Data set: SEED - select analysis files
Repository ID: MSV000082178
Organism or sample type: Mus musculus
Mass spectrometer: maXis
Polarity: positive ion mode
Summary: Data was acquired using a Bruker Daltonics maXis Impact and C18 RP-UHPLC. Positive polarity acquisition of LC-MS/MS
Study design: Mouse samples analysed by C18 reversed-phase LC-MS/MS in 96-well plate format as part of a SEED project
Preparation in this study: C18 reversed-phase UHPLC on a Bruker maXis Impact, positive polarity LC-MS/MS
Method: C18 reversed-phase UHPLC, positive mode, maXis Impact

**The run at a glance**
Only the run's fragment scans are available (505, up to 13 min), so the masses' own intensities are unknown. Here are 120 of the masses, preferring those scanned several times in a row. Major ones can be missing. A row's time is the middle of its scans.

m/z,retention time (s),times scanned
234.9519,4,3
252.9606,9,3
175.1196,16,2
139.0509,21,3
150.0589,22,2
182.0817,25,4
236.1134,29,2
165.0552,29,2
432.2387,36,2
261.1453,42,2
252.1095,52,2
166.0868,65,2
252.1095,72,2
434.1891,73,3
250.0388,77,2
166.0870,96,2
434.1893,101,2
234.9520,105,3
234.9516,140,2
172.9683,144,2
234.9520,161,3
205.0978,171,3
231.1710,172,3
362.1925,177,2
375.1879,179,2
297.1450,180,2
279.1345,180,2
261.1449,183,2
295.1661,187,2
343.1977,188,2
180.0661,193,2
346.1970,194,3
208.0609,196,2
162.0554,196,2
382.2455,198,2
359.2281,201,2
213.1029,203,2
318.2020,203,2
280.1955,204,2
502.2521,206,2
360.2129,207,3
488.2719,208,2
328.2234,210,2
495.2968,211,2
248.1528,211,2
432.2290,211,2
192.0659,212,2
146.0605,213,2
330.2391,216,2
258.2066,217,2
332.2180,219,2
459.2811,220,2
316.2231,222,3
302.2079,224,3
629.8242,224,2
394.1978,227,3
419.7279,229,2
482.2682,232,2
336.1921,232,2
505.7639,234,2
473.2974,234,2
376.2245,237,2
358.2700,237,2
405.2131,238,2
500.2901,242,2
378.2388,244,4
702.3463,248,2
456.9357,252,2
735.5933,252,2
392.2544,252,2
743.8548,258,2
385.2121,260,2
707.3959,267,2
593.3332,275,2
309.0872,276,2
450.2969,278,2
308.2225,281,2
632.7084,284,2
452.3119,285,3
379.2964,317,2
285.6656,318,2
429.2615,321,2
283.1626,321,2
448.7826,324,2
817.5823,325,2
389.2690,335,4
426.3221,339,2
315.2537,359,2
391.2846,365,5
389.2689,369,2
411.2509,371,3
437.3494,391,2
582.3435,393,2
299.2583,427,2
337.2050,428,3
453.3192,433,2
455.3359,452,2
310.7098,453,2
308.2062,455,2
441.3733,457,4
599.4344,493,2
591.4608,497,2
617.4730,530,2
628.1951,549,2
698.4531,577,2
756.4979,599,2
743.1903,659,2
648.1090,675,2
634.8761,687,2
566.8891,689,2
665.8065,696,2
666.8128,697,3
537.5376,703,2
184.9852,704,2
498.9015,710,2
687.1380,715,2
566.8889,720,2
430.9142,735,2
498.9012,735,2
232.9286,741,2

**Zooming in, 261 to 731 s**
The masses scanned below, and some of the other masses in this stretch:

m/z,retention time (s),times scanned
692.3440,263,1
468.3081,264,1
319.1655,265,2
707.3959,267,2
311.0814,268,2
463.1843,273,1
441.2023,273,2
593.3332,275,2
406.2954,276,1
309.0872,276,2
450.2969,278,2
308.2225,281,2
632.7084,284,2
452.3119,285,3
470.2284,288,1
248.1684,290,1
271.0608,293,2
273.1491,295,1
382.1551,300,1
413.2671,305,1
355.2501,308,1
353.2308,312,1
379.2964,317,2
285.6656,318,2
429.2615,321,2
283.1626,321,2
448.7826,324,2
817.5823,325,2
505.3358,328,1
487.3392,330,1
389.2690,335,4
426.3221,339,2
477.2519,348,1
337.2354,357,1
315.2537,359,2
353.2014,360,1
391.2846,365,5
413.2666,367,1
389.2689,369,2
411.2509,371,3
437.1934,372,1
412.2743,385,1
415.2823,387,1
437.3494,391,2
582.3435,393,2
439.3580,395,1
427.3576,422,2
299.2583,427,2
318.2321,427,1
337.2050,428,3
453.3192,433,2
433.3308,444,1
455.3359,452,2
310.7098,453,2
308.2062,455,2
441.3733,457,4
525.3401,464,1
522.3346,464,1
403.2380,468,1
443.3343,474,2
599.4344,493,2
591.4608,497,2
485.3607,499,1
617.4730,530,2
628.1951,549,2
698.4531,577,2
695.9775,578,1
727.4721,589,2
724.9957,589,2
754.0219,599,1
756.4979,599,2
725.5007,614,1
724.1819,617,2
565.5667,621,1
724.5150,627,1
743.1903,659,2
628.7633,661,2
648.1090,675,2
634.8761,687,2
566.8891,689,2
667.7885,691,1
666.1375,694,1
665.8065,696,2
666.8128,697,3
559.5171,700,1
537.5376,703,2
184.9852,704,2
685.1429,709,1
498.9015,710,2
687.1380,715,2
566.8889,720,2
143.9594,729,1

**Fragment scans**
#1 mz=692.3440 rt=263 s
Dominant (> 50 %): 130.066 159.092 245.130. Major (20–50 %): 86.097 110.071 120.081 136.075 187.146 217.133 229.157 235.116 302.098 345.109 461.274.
Fragments with one fitting formula: 159.092 C10H11N2+, 130.066 C9H8N+, 110.071 C5H8N3+, 86.097 C5H12N+. Often a marker: 159.092 (tryptophan immonium), 130.066 (indole methylene), 110.071 (histidine immonium); isomers are possible.

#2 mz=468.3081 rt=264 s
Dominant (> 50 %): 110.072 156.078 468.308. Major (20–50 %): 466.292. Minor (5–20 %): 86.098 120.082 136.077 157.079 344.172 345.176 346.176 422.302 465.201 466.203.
Formula candidates: C24H42N3O6+ 0.65. Top candidate: [M+H]+ of C24H41N3O6. Assuming C24H42N3O6+: assigned ions: 422.302 C23H40N3O4+, 156.078 C6H10N3O2+, 110.072 C5H8N3+.

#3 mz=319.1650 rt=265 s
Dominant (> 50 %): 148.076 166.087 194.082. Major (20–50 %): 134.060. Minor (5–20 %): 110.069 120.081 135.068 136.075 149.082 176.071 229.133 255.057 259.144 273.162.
Assigned ions: 194.082 C10H12NO3+, 166.087 C9H12NO2+, 148.076 C9H10NO+, 134.060 C8H8NO+. Ion C17H23N2O4+, likely [M+H]+ of C17H22N2O4; structure open. (p = 0.86)

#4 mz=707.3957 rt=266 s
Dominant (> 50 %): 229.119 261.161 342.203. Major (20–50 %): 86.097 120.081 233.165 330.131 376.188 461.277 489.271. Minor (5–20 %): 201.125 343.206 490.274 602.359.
Peaks explained: 376.188 C19H26N3O5+, 342.203 C16H28N3O5+, 261.161 C15H21N2O2+, 233.165 C14H21N2O+, 229.119 C10H17N2O4+, 86.097 C5H12N+. Ion C34H55N6O10+, likely [M+H]+ of C34H54N6O10; structure open. (p = 0.88)

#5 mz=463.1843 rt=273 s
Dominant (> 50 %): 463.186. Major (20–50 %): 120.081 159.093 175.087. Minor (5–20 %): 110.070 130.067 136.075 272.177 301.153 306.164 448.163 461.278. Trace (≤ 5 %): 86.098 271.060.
Likely Diferuloyl putrescine, COc1cc(C=CC(=O)NCCCCNC(=O)C=Cc2ccc(O)c(OC)c2)ccc1O (C24H28N2O6, [M+Na]+). This ion alone may not settle the call. (p = 0.89)

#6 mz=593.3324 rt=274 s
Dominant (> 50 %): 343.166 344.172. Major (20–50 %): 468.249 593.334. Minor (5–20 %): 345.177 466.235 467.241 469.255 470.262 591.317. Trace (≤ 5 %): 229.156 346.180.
Fragments: 468.249 C26H34N3O5+, 343.166 C19H23N2O4+. Ion C33H45N4O6+, likely [M+H]+ of C33H44N4O6; structure open. (p = 0.88).
Structure candidates for C33H44N4O6 [M+H]+, most likely first:
  CCC1=C(C)C(=O)NC1CC1=NC(=Cc2[nH]c(CC3NC(=O)C(CC)C3C)c(C)c2CCC(=O)O)C(CCC(=O)O)=C1C (in silico), p=0.12
  CCC=C(C)C(Cc1[nH]c(C=C2N=C(CC3NC(=O)C(C)=C3CC)C(C)=C2CCC(=O)O)c(CCC(=O)O)c1C)NC=O, p=0.04
  none of these, p=0.84

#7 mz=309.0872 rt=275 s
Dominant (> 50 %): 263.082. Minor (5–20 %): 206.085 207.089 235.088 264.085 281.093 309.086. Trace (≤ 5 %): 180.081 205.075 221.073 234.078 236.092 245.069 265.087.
Losses from the precursor: CH2O2 to 263.082. Fragments: 281.093 C16H13N2O3+, 263.082 C16H11N2O2+, 235.088 C15H11N2O+, 180.081 C13H10N+. Likely Flazin, O=C(O)c1cc2c([nH]c3ccccc32)c(-c2ccc(CO)o2)n1 (C17H12N2O4, [M+H]+). (p = 0.81).
Structure candidates for C17H12N2O4 [M+H]+, most likely first:
  Flazin, O=C(O)c1cc2c([nH]c3ccccc32)c(-c2ccc(CO)o2)n1, p=0.81
  none of these, p=0.19

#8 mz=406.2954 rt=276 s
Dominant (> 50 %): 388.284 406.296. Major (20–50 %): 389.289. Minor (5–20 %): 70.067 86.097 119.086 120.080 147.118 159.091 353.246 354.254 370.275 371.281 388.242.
Losses from the precursor: 2 H2O to 370.275. Peaks explained: 388.284 C24H38NO3+, 370.275 C24H36NO2+, 86.097 C5H12N+. Ion formula probably C24H40NO4+. (p = 0.56).
Structure candidates for C24H39NO4 [M+H]+, most likely first:
  CC(CCC(=O)O)C1CCC2C3C(=NO)CC4CC(O)CCC4(C)C3CCC12C, p=0.21
  none of these, p=0.79

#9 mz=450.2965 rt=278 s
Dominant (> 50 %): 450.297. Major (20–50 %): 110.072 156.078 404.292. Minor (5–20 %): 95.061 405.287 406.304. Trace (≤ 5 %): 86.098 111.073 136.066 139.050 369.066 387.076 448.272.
Losses from the precursor: CH2O2 to 404.292. Ion C24H40N3O5+, likely [M+H]+ of C24H39N3O5; structure open. (p = 0.79)

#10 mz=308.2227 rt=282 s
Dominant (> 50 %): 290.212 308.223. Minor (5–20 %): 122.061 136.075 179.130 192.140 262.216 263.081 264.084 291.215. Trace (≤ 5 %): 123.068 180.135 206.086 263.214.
Peaks explained: 290.212 C18H28NO2+, 262.216 C17H28NO+, 192.140 C12H18NO+, 136.075 C8H10NO+. Ion C18H30NO3+, likely [M+H]+ of C18H29NO3; structure open. (p = 0.97).
Structure candidates for C18H29NO3 [M+H]+, most likely first:
  CCCCCc1nc(CCCCCCCC(=O)O)ccc1O (in silico), p=0.07
  1-hydroxy-12-(5-hydroxy-6-methylpyridin-2-yl)dodecan-6-one, Cc1nc(CCCCCCC(=O)CCCCCO)ccc1O, p=0.04
  none of these, p=0.89

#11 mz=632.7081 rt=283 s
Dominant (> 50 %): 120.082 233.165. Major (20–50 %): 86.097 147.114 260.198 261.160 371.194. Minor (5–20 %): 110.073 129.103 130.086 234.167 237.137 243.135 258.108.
Fragments with one fitting formula: 129.103 C6H13N2O+, 86.097 C5H12N+. Often a marker: 86.097 (leucine or isoleucine immonium); isomers are possible.

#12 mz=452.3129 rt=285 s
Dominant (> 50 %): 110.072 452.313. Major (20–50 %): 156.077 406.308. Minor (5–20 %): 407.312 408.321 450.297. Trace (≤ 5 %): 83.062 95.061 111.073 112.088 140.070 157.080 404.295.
Peaks explained: 406.308 C23H40N3O3+, 156.077 C6H10N3O2+, 112.088 C5H10N3+, 110.072 C5H8N3+. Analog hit: FA 18:2 amide of histidine | [M+H]+ | delta +34.0055 | +H2O2. Formula C24H41N3O5, [M+H]+. Probably two hydroxyls across a double bond; the site is not known. The formula is firmer than the structure.

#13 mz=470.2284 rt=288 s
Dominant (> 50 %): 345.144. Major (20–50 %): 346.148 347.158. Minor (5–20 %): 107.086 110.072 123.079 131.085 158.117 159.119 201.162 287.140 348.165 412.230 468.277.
Fragments with one fitting formula: 131.085 C10H11+, 107.086 C8H11+.

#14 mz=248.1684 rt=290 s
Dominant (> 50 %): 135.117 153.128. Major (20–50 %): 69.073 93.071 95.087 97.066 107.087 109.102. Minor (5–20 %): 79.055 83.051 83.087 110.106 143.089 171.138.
Fragments with one fitting formula: 83.087 C6H11+.

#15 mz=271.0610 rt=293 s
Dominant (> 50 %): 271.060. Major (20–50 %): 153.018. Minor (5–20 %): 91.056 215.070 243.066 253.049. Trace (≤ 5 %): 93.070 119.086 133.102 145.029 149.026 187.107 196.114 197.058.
Fragments: 243.066 C14H11O4+, 215.070 C13H11O3+, 153.018 C7H5O4+, 91.056 C7H7+. Ion formula C15H11O5+; adduct and structure open. (p = 1.00)

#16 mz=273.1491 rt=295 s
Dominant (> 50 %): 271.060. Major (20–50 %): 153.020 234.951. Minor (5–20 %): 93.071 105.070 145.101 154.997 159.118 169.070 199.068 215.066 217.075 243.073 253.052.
Peaks explained: 159.118 C12H15+, 145.101 C11H13+. Ion formula probably C17H21O3+. Some main peaks are unassigned, so the spectrum may be mixed.

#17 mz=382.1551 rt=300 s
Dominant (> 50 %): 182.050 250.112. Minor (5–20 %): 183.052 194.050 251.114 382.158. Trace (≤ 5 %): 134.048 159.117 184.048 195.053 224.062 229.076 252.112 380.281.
Losses from the precursor: C5H8O4 to 250.112. Fragment formulas: 194.050 C7H8N5S+, 184.048 C5H6N5O3+. Likely CSc1nc(NCC=C(C)C)c2ncn(C3OC(CO)C(O)C3O)c2n1 (C16H23N5O4S, [M+H]+). (p = 0.74).
Structure candidates for C16H23N5O4S [M+H]+, most likely first:
  CSc1nc(NCC=C(C)C)c2ncn(C3OC(CO)C(O)C3O)c2n1, p=0.74
  none of these, p=0.26

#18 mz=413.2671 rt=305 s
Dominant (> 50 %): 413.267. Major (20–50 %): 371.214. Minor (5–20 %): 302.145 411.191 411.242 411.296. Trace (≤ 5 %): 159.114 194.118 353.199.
Ion formula probably C24H38NaO4+. This scan alone may not settle the call.

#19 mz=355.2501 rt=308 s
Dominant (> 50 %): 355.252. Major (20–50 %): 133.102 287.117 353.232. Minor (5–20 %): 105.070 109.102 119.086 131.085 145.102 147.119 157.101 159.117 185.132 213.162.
Fragments with one fitting formula: 145.102 C11H13+, 133.102 C10H13+, 131.085 C10H11+, 119.086 C9H11+, 109.102 C8H13+.

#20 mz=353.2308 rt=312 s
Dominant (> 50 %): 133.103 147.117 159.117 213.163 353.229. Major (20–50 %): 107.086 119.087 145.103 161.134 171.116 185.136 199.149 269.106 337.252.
Fragments with one fitting formula: 161.134 C12H17+, 159.117 C12H15+, 147.117 C11H15+, 145.103 C11H13+, 119.087 C9H11+.

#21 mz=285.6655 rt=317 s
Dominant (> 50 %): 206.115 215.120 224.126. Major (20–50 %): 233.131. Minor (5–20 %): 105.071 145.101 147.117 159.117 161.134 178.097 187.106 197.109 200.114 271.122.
No confident match or formula.

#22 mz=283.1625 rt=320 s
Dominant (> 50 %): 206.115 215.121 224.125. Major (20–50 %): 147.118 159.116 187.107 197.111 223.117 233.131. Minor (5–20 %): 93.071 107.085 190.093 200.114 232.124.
No annotation.

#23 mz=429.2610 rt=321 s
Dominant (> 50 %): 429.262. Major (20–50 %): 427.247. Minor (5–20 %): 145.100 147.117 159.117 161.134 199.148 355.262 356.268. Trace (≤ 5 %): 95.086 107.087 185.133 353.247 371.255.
Losses from the precursor: C2H2O3 to 355.262. Assigned ions: 355.262 C22H36NaO2+, 161.134 C12H17+, 159.117 C12H15+, 147.117 C11H15+. Ion C24H38NaO5+, likely [M+Na]+ of C24H38O5; structure open. (p = 0.76)

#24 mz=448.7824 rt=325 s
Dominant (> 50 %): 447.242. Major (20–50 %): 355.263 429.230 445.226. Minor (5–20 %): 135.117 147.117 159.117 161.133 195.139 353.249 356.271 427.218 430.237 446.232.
Fragments with one fitting formula: 161.133 C12H17+, 159.117 C12H15+, 147.117 C11H15+, 135.117 C10H15+.

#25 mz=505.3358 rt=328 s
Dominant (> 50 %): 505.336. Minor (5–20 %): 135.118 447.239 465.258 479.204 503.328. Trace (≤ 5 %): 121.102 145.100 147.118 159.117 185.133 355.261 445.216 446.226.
Fragments with one fitting formula: 159.117 C12H15+, 147.118 C11H15+, 135.118 C10H15+, 121.102 C9H13+.

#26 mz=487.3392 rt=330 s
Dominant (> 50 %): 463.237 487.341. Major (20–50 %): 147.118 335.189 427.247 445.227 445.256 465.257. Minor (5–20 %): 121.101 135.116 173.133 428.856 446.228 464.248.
Fragments with one fitting formula: 173.133 C13H17+, 147.118 C11H15+, 135.116 C10H15+, 121.101 C9H13+.

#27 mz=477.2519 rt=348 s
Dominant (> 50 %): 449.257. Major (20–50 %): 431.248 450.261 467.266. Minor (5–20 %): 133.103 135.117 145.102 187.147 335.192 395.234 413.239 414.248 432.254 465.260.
Losses from the precursor: CO to 449.257, CH2O2 to 431.248, CH2O2 + H2O to 413.239. Fragments with one fitting formula: 145.102 C11H13+, 135.117 C10H15+.

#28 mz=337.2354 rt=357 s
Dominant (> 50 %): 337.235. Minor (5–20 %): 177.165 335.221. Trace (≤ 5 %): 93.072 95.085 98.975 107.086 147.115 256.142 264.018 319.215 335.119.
Peaks explained: 177.165 C13H21+, 107.086 C8H11+, 95.085 C7H11+. Ion formula probably C18H34NaO4+.

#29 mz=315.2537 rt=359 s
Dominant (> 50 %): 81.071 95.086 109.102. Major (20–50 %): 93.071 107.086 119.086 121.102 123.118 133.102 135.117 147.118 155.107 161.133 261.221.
Losses from the precursor: 3 H2O to 261.221. Assigned ions: 109.102 C8H13+, 95.086 C7H11+. Ion C18H35O4+, likely [M+H]+ of C18H34O4; structure open. (p = 0.90).
Structure candidates for C18H34O4 [M+H]+, most likely first:
  18-hydroxy-(9,10)-epoxy-octadecanoate, O=C(O)CCCCCCCC1OC1CCCCCCCCO, p=0.11
  none of these, p=0.89

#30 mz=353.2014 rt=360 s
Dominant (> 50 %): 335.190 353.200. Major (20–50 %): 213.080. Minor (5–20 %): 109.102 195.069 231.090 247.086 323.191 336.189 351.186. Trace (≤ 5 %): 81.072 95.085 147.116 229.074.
Losses from the precursor: H2O to 335.190, CH2O to 323.191. Fragments with one fitting formula: 109.102 C8H13+.

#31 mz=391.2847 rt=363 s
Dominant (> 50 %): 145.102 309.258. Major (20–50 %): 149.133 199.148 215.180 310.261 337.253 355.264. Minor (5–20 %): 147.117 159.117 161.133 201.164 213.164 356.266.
Assigned product ions: 355.264 C24H35O2+, 309.258 C23H33+, 145.102 C11H13+. Putatively 12-Ketolithocholic acid (C24H38O4, [M+H]+): CC(CCC(=O)O)C1CCC2C3CCC4CC(O)CCC4(C)C3CC(=O)C12C Isomers are not excluded.

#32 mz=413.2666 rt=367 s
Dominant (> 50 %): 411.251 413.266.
Appears at about the same time as scan 31, and together they fit one molecule, C24H38O4, as [M+H]+ there and [M+Na]+ here. So this ion is probably C24H38NaO4+.

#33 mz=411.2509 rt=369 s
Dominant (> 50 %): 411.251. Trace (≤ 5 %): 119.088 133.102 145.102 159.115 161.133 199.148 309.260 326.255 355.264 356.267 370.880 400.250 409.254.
Assigned product ions: 309.260 C23H33+, 161.133 C12H17+. Ion C24H36NaO4+, likely [M+Na]+ of C24H36O4; structure open. (p = 0.79).
Structure candidates for C24H36O4 [M+Na]+, most likely first:
  3,12-Diketocholanic acid, CC(CCC(=O)O)C1CCC2C3CCC4CC(=O)CCC4(C)C3CC(=O)C12C, p=0.46
  7,12-Dioxo-5beta-cholan-24-oic acid, CC(CCC(=O)O)C1CCC2C3C(=O)CC4CCCCC4(C)C3CC(=O)C12C, p=0.04
  none of these, p=0.50

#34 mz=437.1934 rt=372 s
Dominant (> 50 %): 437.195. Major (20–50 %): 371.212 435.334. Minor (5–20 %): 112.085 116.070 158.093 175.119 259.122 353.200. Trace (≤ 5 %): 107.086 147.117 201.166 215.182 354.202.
Ion formula probably C24H30NaO6+. This scan alone may not settle the call.

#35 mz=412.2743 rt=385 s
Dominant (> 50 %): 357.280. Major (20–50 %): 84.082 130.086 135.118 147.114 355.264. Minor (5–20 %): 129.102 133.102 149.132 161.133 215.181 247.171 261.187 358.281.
Fragments with one fitting formula: 161.133 C12H17+, 135.118 C10H15+, 133.102 C10H13+, 84.082 C5H10N+. Often a marker: 84.082 (lysine or pipecolate immonium); isomers are possible.

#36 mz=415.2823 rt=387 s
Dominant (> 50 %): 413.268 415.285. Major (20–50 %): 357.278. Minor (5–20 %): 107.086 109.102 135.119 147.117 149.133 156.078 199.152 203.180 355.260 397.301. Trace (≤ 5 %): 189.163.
Fragments: 149.133 C11H17+, 147.117 C11H15+. Ion formula C24H40NaO4+; adduct and structure open.

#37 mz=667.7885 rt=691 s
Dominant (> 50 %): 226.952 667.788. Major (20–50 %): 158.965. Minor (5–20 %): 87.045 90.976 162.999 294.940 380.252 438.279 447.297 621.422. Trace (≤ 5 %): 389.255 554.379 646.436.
Reads as inorganic or metal-containing ion. (p = 0.80)

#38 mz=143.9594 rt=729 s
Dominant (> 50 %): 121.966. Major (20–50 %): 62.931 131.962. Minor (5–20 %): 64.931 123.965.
Reads as inorganic or metal-containing ion. (p = 0.80)

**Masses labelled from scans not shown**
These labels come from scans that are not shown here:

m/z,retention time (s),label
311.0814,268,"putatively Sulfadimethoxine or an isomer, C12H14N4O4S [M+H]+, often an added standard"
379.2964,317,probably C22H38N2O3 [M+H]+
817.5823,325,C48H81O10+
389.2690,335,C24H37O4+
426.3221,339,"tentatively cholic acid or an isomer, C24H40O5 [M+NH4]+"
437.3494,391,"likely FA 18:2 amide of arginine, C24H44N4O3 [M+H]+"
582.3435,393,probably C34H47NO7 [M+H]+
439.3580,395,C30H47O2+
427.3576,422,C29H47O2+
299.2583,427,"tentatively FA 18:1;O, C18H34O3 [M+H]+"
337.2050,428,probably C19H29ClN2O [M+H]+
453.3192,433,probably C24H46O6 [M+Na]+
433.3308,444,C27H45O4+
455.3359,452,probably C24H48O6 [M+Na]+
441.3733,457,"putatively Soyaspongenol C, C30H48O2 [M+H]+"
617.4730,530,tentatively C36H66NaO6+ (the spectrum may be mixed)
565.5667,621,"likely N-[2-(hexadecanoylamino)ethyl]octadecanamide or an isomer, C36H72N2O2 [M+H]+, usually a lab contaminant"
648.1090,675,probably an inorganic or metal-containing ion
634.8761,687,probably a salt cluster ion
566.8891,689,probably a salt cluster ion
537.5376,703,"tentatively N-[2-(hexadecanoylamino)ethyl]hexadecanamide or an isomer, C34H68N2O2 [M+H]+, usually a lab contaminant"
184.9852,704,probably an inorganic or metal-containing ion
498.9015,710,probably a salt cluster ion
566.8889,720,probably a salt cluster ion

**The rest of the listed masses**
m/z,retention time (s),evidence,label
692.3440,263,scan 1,unknown
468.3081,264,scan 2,unknown
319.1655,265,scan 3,probably C17H22N2O4 [M+H]+
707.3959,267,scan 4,probably C34H54N6O10 [M+H]+
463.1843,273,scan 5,"likely Diferuloyl putrescine, C24H28N2O6 [M+Na]+"
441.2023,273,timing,probably [M+H]+ of the molecule that gives 463.1843 (likely Diferuloyl putrescine)
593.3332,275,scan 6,probably C33H44N4O6 [M+H]+
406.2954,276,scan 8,tentatively C24H40NO4+
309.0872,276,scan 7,"likely Flazin, C17H12N2O4 [M+H]+"
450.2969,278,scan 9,probably C24H39N3O5 [M+H]+
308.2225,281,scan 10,probably C18H29NO3 [M+H]+
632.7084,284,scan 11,unknown
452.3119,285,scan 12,probably C24H41N3O5 [M+H]+
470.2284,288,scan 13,unknown
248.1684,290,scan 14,unknown
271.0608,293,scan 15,C15H11O5+
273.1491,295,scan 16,tentatively C17H21O3+ (the spectrum may be mixed)
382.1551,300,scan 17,"likely CSc1nc(NCC=C(C)C)c2ncn(C3OC(CO)C(O)C3O)c2n1, C16H23N5O4S [M+H]+"
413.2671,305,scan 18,tentatively C24H38NaO4+
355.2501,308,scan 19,unknown
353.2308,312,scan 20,unknown
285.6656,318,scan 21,unknown
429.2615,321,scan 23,probably C24H38O5 [M+Na]+
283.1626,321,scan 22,unknown
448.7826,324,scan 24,unknown
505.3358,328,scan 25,unknown
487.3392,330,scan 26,unknown
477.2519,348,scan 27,unknown
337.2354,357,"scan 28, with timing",probably [M+Na]+ of the molecule that gives 315.2537 (C18H34O4)
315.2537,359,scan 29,probably C18H34O4 [M+H]+
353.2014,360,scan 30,unknown
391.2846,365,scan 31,"putatively 12-Ketolithocholic acid, C24H38O4 [M+H]+"
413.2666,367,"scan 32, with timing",probably [M+Na]+ of the molecule that gives 391.2846 (putatively 12-Ketolithocholic acid)
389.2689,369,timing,probably [M+H]+ of the molecule that gives 411.2509 (C24H36O4)
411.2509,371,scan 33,probably C24H36O4 [M+Na]+
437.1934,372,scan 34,tentatively C24H30NaO6+
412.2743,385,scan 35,unknown
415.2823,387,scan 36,probably C24H40NaO4+
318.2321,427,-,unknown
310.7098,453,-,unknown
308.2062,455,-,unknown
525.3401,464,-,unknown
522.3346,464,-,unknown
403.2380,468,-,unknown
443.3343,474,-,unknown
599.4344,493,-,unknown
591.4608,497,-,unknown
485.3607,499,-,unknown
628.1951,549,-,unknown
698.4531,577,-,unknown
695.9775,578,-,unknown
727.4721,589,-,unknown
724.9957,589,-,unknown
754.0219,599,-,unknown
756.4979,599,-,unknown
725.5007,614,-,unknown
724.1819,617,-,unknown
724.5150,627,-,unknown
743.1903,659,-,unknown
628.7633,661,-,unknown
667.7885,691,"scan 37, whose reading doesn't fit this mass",unknown
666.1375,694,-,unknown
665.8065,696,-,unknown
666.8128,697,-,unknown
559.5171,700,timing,"probably [M+Na]+ of the molecule that gives 537.5376 (tentatively N-[2-(hexadecanoylamino)ethyl]hexadecanamide or an isomer), usually a lab contaminant"
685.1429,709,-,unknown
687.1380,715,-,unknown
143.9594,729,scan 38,probably an inorganic or metal-containing ion

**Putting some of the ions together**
- At 273 s, 2 masses probably come from one molecule, likely Diferuloyl putrescine (C24H28N2O6): 463.1843 [M+Na]+ and 441.2023 [M+H]+.
- At 359 s, 2 masses probably come from one molecule, C18H34O4: 315.2537 [M+H]+ and 337.2354 [M+Na]+.
- At 365 s, 2 masses probably come from one molecule, putatively 12-Ketolithocholic acid (C24H38O4): 391.2846 [M+H]+ and 413.2666 [M+Na]+.
- At 371 s, 2 masses probably come from one molecule, C24H36O4: 411.2509 [M+Na]+ and 389.2689 [M+H]+.
- At 703 s, 2 masses probably come from one molecule, tentatively N-[2-(hexadecanoylamino)ethyl]hexadecanamide or an isomer (C34H68N2O2), usually a lab contaminant: 537.5376 [M+H]+ and 559.5171 [M+Na]+.